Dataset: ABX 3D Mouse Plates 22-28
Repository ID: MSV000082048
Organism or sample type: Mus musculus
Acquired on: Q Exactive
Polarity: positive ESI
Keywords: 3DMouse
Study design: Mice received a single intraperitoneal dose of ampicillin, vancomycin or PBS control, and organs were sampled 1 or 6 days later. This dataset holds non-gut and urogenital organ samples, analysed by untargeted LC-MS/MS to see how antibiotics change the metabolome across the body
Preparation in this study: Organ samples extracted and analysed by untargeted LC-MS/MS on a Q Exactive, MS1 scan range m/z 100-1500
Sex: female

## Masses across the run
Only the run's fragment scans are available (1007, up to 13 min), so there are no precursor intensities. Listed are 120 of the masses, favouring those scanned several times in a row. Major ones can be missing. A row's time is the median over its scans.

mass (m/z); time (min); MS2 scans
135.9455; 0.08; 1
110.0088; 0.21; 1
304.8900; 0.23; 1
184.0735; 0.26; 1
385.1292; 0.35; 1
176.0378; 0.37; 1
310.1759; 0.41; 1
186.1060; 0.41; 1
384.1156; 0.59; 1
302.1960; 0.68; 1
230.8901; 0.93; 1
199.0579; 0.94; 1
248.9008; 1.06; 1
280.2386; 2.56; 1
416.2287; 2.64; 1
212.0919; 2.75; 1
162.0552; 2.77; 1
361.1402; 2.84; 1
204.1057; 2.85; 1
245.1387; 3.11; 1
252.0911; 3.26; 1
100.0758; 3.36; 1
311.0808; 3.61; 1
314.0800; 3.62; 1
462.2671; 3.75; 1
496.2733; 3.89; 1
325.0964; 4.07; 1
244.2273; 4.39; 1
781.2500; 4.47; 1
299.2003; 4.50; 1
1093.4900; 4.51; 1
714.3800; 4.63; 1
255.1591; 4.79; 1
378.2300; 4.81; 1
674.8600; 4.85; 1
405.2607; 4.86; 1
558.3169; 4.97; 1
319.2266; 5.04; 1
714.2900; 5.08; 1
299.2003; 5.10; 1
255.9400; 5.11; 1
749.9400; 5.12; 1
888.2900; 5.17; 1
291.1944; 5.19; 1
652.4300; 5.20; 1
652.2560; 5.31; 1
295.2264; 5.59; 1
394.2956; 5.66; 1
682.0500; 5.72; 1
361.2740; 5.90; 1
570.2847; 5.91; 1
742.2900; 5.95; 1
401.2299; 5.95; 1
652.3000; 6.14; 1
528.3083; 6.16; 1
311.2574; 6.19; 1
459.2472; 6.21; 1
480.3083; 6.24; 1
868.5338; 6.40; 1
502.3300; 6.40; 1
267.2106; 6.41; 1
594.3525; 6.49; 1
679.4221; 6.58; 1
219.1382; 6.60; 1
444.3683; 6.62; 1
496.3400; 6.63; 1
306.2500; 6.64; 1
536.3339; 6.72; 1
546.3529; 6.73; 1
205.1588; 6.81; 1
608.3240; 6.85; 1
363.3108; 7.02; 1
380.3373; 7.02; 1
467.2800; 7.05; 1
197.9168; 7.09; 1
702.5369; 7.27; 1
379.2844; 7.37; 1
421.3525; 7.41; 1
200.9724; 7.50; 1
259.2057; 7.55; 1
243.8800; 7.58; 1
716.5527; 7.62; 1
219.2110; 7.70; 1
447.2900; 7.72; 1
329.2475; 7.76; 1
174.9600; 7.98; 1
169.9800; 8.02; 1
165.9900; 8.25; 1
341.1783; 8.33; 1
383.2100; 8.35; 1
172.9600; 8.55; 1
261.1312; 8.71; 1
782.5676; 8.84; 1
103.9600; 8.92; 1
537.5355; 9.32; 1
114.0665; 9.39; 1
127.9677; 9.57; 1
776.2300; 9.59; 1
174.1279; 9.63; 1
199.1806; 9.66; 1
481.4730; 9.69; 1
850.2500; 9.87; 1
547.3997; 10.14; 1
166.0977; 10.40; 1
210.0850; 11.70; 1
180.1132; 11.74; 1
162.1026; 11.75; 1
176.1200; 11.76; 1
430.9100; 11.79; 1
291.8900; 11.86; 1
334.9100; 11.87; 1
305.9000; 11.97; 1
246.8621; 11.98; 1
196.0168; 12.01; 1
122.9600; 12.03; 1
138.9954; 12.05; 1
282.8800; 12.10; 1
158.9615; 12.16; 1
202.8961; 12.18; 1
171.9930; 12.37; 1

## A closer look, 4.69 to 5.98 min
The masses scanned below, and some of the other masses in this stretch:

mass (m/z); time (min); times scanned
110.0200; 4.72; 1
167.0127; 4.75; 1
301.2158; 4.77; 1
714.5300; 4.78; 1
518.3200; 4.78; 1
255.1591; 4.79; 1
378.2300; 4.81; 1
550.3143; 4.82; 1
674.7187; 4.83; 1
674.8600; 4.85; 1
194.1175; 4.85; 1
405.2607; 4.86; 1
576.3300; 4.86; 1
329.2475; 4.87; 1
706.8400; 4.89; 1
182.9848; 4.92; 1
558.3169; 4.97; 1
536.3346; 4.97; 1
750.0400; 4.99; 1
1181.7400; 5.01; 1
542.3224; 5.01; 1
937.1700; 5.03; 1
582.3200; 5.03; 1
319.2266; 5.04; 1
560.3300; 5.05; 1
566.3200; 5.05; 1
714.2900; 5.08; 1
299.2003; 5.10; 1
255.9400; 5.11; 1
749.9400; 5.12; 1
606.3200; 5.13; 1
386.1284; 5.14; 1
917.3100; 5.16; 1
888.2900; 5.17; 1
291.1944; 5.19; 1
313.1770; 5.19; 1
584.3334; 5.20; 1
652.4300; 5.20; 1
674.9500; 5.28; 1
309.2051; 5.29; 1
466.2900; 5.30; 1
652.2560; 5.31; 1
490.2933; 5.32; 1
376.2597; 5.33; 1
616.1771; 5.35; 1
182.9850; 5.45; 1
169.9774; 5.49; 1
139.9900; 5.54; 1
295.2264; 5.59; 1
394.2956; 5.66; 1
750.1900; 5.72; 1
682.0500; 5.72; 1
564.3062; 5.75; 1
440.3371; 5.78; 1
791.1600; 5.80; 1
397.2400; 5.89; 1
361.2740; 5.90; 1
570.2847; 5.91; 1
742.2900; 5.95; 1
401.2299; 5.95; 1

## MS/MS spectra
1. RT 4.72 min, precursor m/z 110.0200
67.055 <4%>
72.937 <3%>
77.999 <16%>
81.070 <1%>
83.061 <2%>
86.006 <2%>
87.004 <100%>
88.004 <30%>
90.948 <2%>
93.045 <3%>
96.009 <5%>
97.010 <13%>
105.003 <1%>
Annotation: Reads as inorganic or metal-containing ion. This scan alone may not settle the call.

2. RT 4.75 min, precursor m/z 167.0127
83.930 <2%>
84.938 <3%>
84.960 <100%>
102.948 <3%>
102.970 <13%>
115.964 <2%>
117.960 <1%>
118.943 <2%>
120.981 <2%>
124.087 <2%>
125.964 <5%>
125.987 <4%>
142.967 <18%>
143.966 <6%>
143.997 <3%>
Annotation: Reads as inorganic or metal-containing ion.

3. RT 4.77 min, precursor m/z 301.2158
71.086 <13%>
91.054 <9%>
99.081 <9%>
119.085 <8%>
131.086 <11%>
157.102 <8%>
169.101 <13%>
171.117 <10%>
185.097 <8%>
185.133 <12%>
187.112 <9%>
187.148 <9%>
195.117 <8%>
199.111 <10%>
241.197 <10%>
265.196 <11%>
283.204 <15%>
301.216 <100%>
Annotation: Composition C20H29O2+; not identified further.
Fragment ions:
m/z 71.086 C5H11+
m/z 91.054 C7H7+
m/z 99.081 C6H11O+
m/z 119.085 C9H11+
m/z 131.086 C10H11+
m/z 157.102 C12H13+
m/z 169.101 C13H13+
m/z 171.117 C13H15+
m/z 185.097 C13H13O+
m/z 185.133 C14H17+
m/z 187.112 C13H15O+
m/z 187.148 C14H19+
m/z 265.196 C20H25+
m/z 301.216 C20H29O2+ precursor

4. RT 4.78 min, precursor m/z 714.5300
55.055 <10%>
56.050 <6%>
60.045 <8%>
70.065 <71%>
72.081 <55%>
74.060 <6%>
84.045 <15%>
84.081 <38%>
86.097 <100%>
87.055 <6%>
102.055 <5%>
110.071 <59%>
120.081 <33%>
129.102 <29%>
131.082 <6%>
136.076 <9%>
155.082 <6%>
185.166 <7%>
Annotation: Fragments with one fitting formula: 155.082 C7H11N2O2+, 136.076 C8H10NO+, 131.082 C5H11N2O2+, 129.102 C6H13N2O+, 120.081 C8H10N+, 110.071 C5H8N3+, 102.055 C4H8NO2+, 87.055 C3H7N2O+, 86.097 C5H12N+, 84.081 C5H10N+, 84.045 C4H6NO+, 74.060 C3H8NO+, 72.081 C4H10N+, 70.065 C4H8N+, 60.045 C2H6NO+, 56.050 C3H6N+, 55.055 C4H7+.

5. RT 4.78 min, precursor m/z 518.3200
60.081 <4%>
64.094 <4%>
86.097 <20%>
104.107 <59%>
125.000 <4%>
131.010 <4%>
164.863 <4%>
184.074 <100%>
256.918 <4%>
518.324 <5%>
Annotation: Fragments with one fitting formula: 104.107 C5H14NO+, 86.097 C5H12N+. Formula candidates: C24H50NNaO7P+, score 0.19.

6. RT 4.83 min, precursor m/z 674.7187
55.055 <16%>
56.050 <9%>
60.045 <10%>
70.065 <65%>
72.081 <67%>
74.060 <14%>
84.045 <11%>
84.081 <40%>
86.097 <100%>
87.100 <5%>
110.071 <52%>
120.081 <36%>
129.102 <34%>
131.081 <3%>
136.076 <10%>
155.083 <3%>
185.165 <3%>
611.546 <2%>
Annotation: Fragments with one fitting formula: 136.076 C8H10NO+, 120.081 C8H10N+, 86.097 C5H12N+, 84.081 C5H10N+, 84.045 C4H6NO+, 74.060 C3H8NO+, 72.081 C4H10N+, 70.065 C4H8N+, 60.045 C2H6NO+, 56.050 C3H6N+, 55.055 C4H7+. Formula candidates: C46H92NO+, score 0.78.

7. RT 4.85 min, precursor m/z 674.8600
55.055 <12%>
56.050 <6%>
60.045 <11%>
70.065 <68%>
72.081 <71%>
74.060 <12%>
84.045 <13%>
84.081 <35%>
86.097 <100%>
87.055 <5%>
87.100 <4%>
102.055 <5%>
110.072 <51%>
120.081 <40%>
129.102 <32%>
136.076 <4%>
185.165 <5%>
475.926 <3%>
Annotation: Fragments with one fitting formula: 129.102 C6H13N2O+, 120.081 C8H10N+, 110.072 C5H8N3+, 86.097 C5H12N+, 84.081 C5H10N+, 84.045 C4H6NO+, 74.060 C3H8NO+, 72.081 C4H10N+, 70.065 C4H8N+, 60.045 C2H6NO+, 56.050 C3H6N+, 55.055 C4H7+.

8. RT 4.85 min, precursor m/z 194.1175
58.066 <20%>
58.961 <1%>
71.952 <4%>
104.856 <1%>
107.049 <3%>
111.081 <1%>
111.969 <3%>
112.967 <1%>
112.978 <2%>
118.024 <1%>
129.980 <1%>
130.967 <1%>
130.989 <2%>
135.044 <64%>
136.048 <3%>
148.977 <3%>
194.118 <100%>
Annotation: Ion C11H16NO2+, likely [M]+ of C11H16NO2; structure open. This scan alone may not settle the call.
Possible structures for C11H16NO2 [M]+ (probability):
(4-carboxyphenyl)methyl-trimethylazanium, C[N+](C)(C)Cc1ccc(C(=O)O)cc1 (43%)
(3-carboxyphenyl)methyl-trimethylazanium, C[N+](C)(C)Cc1cccc(C(=O)O)c1 (3%)
none of these (54%)
Fragment ions:
m/z 58.066 C3H8N+
m/z 107.049 C7H7O+
m/z 135.044 C8H7O2+
m/z 194.118 C11H16NO2+ precursor

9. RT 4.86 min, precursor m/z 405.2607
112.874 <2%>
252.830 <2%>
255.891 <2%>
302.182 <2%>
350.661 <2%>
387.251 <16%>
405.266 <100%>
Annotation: Losses from the precursor: H2O to 387.251. Formula candidates: C19H37N2O7+, score 0.19.

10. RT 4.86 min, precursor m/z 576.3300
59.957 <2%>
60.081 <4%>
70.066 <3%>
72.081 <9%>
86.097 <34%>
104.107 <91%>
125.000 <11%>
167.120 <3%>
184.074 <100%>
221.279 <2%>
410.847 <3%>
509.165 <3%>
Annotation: Ion C28H51NO9P+, likely [M+H]+ of C28H50NO9P; structure open.
Fragment ions:
m/z 60.081 C3H10N+
m/z 72.081 C4H10N+
m/z 86.097 C5H12N+
m/z 104.107 C5H14NO+
m/z 125.000 C2H6O4P+
m/z 184.074 C5H15NO4P+

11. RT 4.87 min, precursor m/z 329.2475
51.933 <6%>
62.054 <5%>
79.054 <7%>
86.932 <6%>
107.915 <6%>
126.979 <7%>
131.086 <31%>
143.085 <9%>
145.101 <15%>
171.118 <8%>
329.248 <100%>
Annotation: Best ion formula, uncertain: C22H33O2+.
Possible structures for C22H32O2 [M+H]+ (probability):
dehydroabietinol acetate, CC(=O)OCC1(C)CCCC2(C)c3ccc(C(C)C)cc3CCC12 (22%)
COC(=O)CC1(C)CCCC2(C)c3ccc(C(C)C)cc3CCC12 (8%)
COC(=O)C1(C)CCCC2(C)c3cc(C)c(C(C)C)cc3CCC12 (6%)
Cc1ccc2c(c1)CCC1C2CCC2(C)C(OCCCO)CCC12 (5%)
none of these (59%)
Fragment ions:
m/z 79.054 C6H7+
m/z 131.086 C10H11+
m/z 143.085 C11H11+
m/z 145.101 C11H13+
m/z 329.248 C22H33O2+ precursor

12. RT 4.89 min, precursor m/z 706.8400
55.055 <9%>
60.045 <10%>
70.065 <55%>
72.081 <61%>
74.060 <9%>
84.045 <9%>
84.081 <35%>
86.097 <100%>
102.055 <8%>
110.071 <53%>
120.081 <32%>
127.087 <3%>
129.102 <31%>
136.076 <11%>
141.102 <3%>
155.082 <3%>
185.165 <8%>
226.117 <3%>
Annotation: Fragments with one fitting formula: 136.076 C8H10NO+, 129.102 C6H13N2O+, 120.081 C8H10N+, 110.071 C5H8N3+, 102.055 C4H8NO2+, 86.097 C5H12N+, 84.081 C5H10N+, 84.045 C4H6NO+, 74.060 C3H8NO+, 72.081 C4H10N+, 70.065 C4H8N+, 60.045 C2H6NO+, 55.055 C4H7+.

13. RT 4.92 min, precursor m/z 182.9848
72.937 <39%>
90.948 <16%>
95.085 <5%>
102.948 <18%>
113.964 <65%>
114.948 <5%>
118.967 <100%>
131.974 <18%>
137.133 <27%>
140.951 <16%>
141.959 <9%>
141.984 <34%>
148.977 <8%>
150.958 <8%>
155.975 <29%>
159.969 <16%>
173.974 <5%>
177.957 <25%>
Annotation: Reads as inorganic or metal-containing ion.

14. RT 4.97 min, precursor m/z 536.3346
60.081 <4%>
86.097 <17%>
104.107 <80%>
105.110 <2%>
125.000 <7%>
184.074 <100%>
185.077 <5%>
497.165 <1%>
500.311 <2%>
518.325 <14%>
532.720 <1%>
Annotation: Tentatively the lipid LPC 18:2;O (C26H50NO8P, [M+H]+).
Fragment ions:
m/z 60.081 C3H10N+
m/z 86.097 C5H12N+
m/z 104.107 C5H14NO+
m/z 125.000 C2H6O4P+
m/z 184.074 C5H15NO4P+
m/z 518.325 C26H49NO7P+

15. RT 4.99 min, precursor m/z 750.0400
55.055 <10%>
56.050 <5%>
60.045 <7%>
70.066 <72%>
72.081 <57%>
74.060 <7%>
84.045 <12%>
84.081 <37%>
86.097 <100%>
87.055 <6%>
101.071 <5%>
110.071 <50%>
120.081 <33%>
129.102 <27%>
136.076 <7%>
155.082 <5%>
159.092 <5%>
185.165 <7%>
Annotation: Fragments with one fitting formula: 136.076 C8H10NO+, 129.102 C6H13N2O+, 120.081 C8H10N+, 110.071 C5H8N3+, 101.071 C4H9N2O+, 87.055 C3H7N2O+, 86.097 C5H12N+, 84.081 C5H10N+, 84.045 C4H6NO+, 74.060 C3H8NO+, 72.081 C4H10N+, 70.066 C4H8N+, 60.045 C2H6NO+, 56.050 C3H6N+, 55.055 C4H7+.

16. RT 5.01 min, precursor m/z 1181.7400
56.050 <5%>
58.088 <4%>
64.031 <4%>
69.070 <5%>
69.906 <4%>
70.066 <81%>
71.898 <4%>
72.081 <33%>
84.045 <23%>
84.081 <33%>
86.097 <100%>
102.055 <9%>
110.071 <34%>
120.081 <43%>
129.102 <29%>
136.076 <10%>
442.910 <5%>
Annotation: Fragments with one fitting formula: 136.076 C8H10NO+, 129.102 C6H13N2O+, 120.081 C8H10N+, 110.071 C5H8N3+, 102.055 C4H8NO2+, 86.097 C5H12N+, 84.081 C5H10N+, 84.045 C4H6NO+, 72.081 C4H10N+, 70.066 C4H8N+, 69.070 C5H9+.

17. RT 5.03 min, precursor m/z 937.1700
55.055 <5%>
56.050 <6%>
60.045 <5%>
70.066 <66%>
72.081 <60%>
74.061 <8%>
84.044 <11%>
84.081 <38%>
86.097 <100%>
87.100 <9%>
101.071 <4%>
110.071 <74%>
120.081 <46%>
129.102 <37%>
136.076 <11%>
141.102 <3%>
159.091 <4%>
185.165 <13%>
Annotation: Fragments with one fitting formula: 136.076 C8H10NO+, 129.102 C6H13N2O+, 120.081 C8H10N+, 110.071 C5H8N3+, 86.097 C5H12N+, 84.081 C5H10N+, 84.044 C4H6NO+, 74.061 C3H8NO+, 72.081 C4H10N+, 70.066 C4H8N+, 60.045 C2H6NO+, 56.050 C3H6N+, 55.055 C4H7+.

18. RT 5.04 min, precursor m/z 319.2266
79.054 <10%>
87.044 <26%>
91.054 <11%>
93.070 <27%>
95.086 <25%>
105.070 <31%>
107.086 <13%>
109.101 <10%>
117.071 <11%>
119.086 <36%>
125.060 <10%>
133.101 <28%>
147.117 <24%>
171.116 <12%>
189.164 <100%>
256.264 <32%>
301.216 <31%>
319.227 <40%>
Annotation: Composition C20H31O3+; not identified further.
Fragment ions:
m/z 79.054 C6H7+
m/z 87.044 C4H7O2+
m/z 91.054 C7H7+
m/z 93.070 C7H9+
m/z 95.086 C7H11+
m/z 105.070 C8H9+
m/z 107.086 C8H11+
m/z 109.101 C8H13+
m/z 117.071 C9H9+
m/z 119.086 C9H11+
m/z 125.060 C7H9O2+
m/z 133.101 C10H13+
m/z 147.117 C11H15+
m/z 171.116 C13H15+
m/z 189.164 C14H21+
m/z 301.216 C20H29O2+
m/z 319.227 C20H31O3+ precursor

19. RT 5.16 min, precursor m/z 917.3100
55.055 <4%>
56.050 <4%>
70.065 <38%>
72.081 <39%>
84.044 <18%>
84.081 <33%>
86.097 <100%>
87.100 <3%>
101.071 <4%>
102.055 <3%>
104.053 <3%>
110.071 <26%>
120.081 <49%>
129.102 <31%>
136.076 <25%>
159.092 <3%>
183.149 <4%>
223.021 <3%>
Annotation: Fragments with one fitting formula: 136.076 C8H10NO+, 129.102 C6H13N2O+, 120.081 C8H10N+, 110.071 C5H8N3+, 86.097 C5H12N+, 84.081 C5H10N+, 84.044 C4H6NO+, 72.081 C4H10N+, 70.065 C4H8N+.

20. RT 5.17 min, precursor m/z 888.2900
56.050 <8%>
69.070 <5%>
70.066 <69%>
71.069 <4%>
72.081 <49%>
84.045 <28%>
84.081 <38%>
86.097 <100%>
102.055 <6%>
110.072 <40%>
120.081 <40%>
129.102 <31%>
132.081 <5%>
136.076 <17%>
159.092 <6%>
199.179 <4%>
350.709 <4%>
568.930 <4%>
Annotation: Fragments with one fitting formula: 159.092 C10H11N2+, 136.076 C8H10NO+, 129.102 C6H13N2O+, 120.081 C8H10N+, 110.072 C5H8N3+, 102.055 C4H8NO2+, 86.097 C5H12N+, 84.081 C5H10N+, 84.045 C4H6NO+, 72.081 C4H10N+, 70.066 C4H8N+, 69.070 C5H9+, 56.050 C3H6N+.

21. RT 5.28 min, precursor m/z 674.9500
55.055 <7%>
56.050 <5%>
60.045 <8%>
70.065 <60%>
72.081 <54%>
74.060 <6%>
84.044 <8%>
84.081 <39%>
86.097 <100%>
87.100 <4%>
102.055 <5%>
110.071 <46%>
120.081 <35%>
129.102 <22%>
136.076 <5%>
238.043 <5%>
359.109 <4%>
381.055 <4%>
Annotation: Fragments with one fitting formula: 129.102 C6H13N2O+, 120.081 C8H10N+, 110.071 C5H8N3+, 86.097 C5H12N+, 84.081 C5H10N+, 84.044 C4H6NO+, 74.060 C3H8NO+, 72.081 C4H10N+, 70.065 C4H8N+, 60.045 C2H6NO+, 55.055 C4H7+.

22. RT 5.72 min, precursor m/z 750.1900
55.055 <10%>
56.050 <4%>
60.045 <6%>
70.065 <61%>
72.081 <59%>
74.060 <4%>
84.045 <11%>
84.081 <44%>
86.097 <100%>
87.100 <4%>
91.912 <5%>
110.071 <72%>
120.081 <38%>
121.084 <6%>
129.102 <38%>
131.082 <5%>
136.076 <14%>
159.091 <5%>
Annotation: Fragments with one fitting formula: 136.076 C8H10NO+, 129.102 C6H13N2O+, 120.081 C8H10N+, 110.071 C5H8N3+, 86.097 C5H12N+, 84.081 C5H10N+, 84.045 C4H6NO+, 72.081 C4H10N+, 70.065 C4H8N+, 60.045 C2H6NO+, 55.055 C4H7+.

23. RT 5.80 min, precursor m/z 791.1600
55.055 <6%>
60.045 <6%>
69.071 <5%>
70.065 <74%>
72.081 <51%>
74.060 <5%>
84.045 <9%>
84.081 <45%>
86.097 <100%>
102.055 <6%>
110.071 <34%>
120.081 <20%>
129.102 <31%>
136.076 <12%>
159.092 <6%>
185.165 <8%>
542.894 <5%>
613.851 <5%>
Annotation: Fragments with one fitting formula: 159.092 C10H11N2+, 136.076 C8H10NO+, 129.102 C6H13N2O+, 120.081 C8H10N+, 110.071 C5H8N3+, 102.055 C4H8NO2+, 86.097 C5H12N+, 84.081 C5H10N+, 84.045 C4H6NO+, 74.060 C3H8NO+, 72.081 C4H10N+, 70.065 C4H8N+, 60.045 C2H6NO+, 55.055 C4H7+.

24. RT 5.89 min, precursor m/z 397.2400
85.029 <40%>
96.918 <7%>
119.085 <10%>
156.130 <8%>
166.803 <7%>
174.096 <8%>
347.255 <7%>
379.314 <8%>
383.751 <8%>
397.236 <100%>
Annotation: Fragments with one fitting formula: 119.085 C9H11+, 85.029 C4H5O2+.

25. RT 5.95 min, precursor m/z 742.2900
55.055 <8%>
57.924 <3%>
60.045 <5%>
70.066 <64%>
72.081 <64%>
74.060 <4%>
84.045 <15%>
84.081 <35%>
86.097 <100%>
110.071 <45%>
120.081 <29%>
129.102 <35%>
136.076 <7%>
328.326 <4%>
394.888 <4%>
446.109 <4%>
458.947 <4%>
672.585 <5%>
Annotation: Fragments with one fitting formula: 136.076 C8H10NO+, 129.102 C6H13N2O+, 120.081 C8H10N+, 110.071 C5H8N3+, 86.097 C5H12N+, 84.081 C5H10N+, 84.045 C4H6NO+, 72.081 C4H10N+, 70.066 C4H8N+, 55.055 C4H7+.

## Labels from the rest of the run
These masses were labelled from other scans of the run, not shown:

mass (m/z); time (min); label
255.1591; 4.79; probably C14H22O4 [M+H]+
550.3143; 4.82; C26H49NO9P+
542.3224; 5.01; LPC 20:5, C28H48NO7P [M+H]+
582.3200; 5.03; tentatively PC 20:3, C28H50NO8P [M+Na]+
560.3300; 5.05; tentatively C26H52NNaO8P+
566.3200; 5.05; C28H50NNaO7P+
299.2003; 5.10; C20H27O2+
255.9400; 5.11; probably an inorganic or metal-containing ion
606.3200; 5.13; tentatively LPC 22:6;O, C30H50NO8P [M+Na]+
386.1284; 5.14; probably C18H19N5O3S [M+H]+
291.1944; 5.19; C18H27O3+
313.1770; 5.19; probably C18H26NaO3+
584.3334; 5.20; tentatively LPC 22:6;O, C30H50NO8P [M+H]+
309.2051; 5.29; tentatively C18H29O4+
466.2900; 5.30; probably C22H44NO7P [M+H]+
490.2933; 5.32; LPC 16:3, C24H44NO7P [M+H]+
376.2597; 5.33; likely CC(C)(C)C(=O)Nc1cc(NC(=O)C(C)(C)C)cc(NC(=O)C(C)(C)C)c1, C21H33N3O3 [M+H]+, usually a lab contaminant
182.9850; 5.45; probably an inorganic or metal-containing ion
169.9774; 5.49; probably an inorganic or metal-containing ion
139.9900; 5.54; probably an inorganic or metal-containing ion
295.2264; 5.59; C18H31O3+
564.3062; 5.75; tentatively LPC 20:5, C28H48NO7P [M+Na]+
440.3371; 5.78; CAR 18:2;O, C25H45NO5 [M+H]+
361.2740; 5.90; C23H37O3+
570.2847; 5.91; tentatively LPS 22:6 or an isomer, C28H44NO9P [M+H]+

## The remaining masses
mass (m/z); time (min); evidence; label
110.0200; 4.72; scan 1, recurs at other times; probably an inorganic or metal-containing ion (perhaps background, or a peak's tail)
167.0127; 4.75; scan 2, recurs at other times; probably an inorganic or metal-containing ion (perhaps background, or a peak's tail)
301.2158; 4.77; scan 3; C20H29O2+
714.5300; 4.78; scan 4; no label
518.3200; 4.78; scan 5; no label
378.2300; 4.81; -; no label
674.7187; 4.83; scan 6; no label
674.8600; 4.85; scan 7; no label
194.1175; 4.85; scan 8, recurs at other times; probably C11H16NO2 [M]+ (perhaps background, or a peak's tail)
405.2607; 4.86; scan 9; no label
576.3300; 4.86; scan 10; probably C28H50NO9P [M+H]+
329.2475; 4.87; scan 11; tentatively C22H33O2+
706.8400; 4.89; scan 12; no label
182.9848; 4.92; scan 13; probably an inorganic or metal-containing ion
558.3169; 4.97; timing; probably [M+Na]+ of the molecule that gives 536.3346 (tentatively LPC 18:2;O)
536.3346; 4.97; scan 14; tentatively LPC 18:2;O, C26H50NO8P [M+H]+
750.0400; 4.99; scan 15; no label
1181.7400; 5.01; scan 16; no label
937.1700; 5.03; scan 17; no label
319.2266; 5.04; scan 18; C20H31O3+
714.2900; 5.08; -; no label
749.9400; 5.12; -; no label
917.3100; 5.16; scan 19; no label
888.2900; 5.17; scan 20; no label
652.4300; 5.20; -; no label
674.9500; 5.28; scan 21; no label
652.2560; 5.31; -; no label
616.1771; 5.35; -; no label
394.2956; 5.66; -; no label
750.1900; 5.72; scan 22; no label
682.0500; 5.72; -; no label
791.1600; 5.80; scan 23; no label
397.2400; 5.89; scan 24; no label
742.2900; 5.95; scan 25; no label
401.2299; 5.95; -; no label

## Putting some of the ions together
- At 4.97 min, 2 masses probably come from one molecule, tentatively LPC 18:2;O (C26H50NO8P): 536.3346 [M+H]+ and 558.3169 [M+Na]+.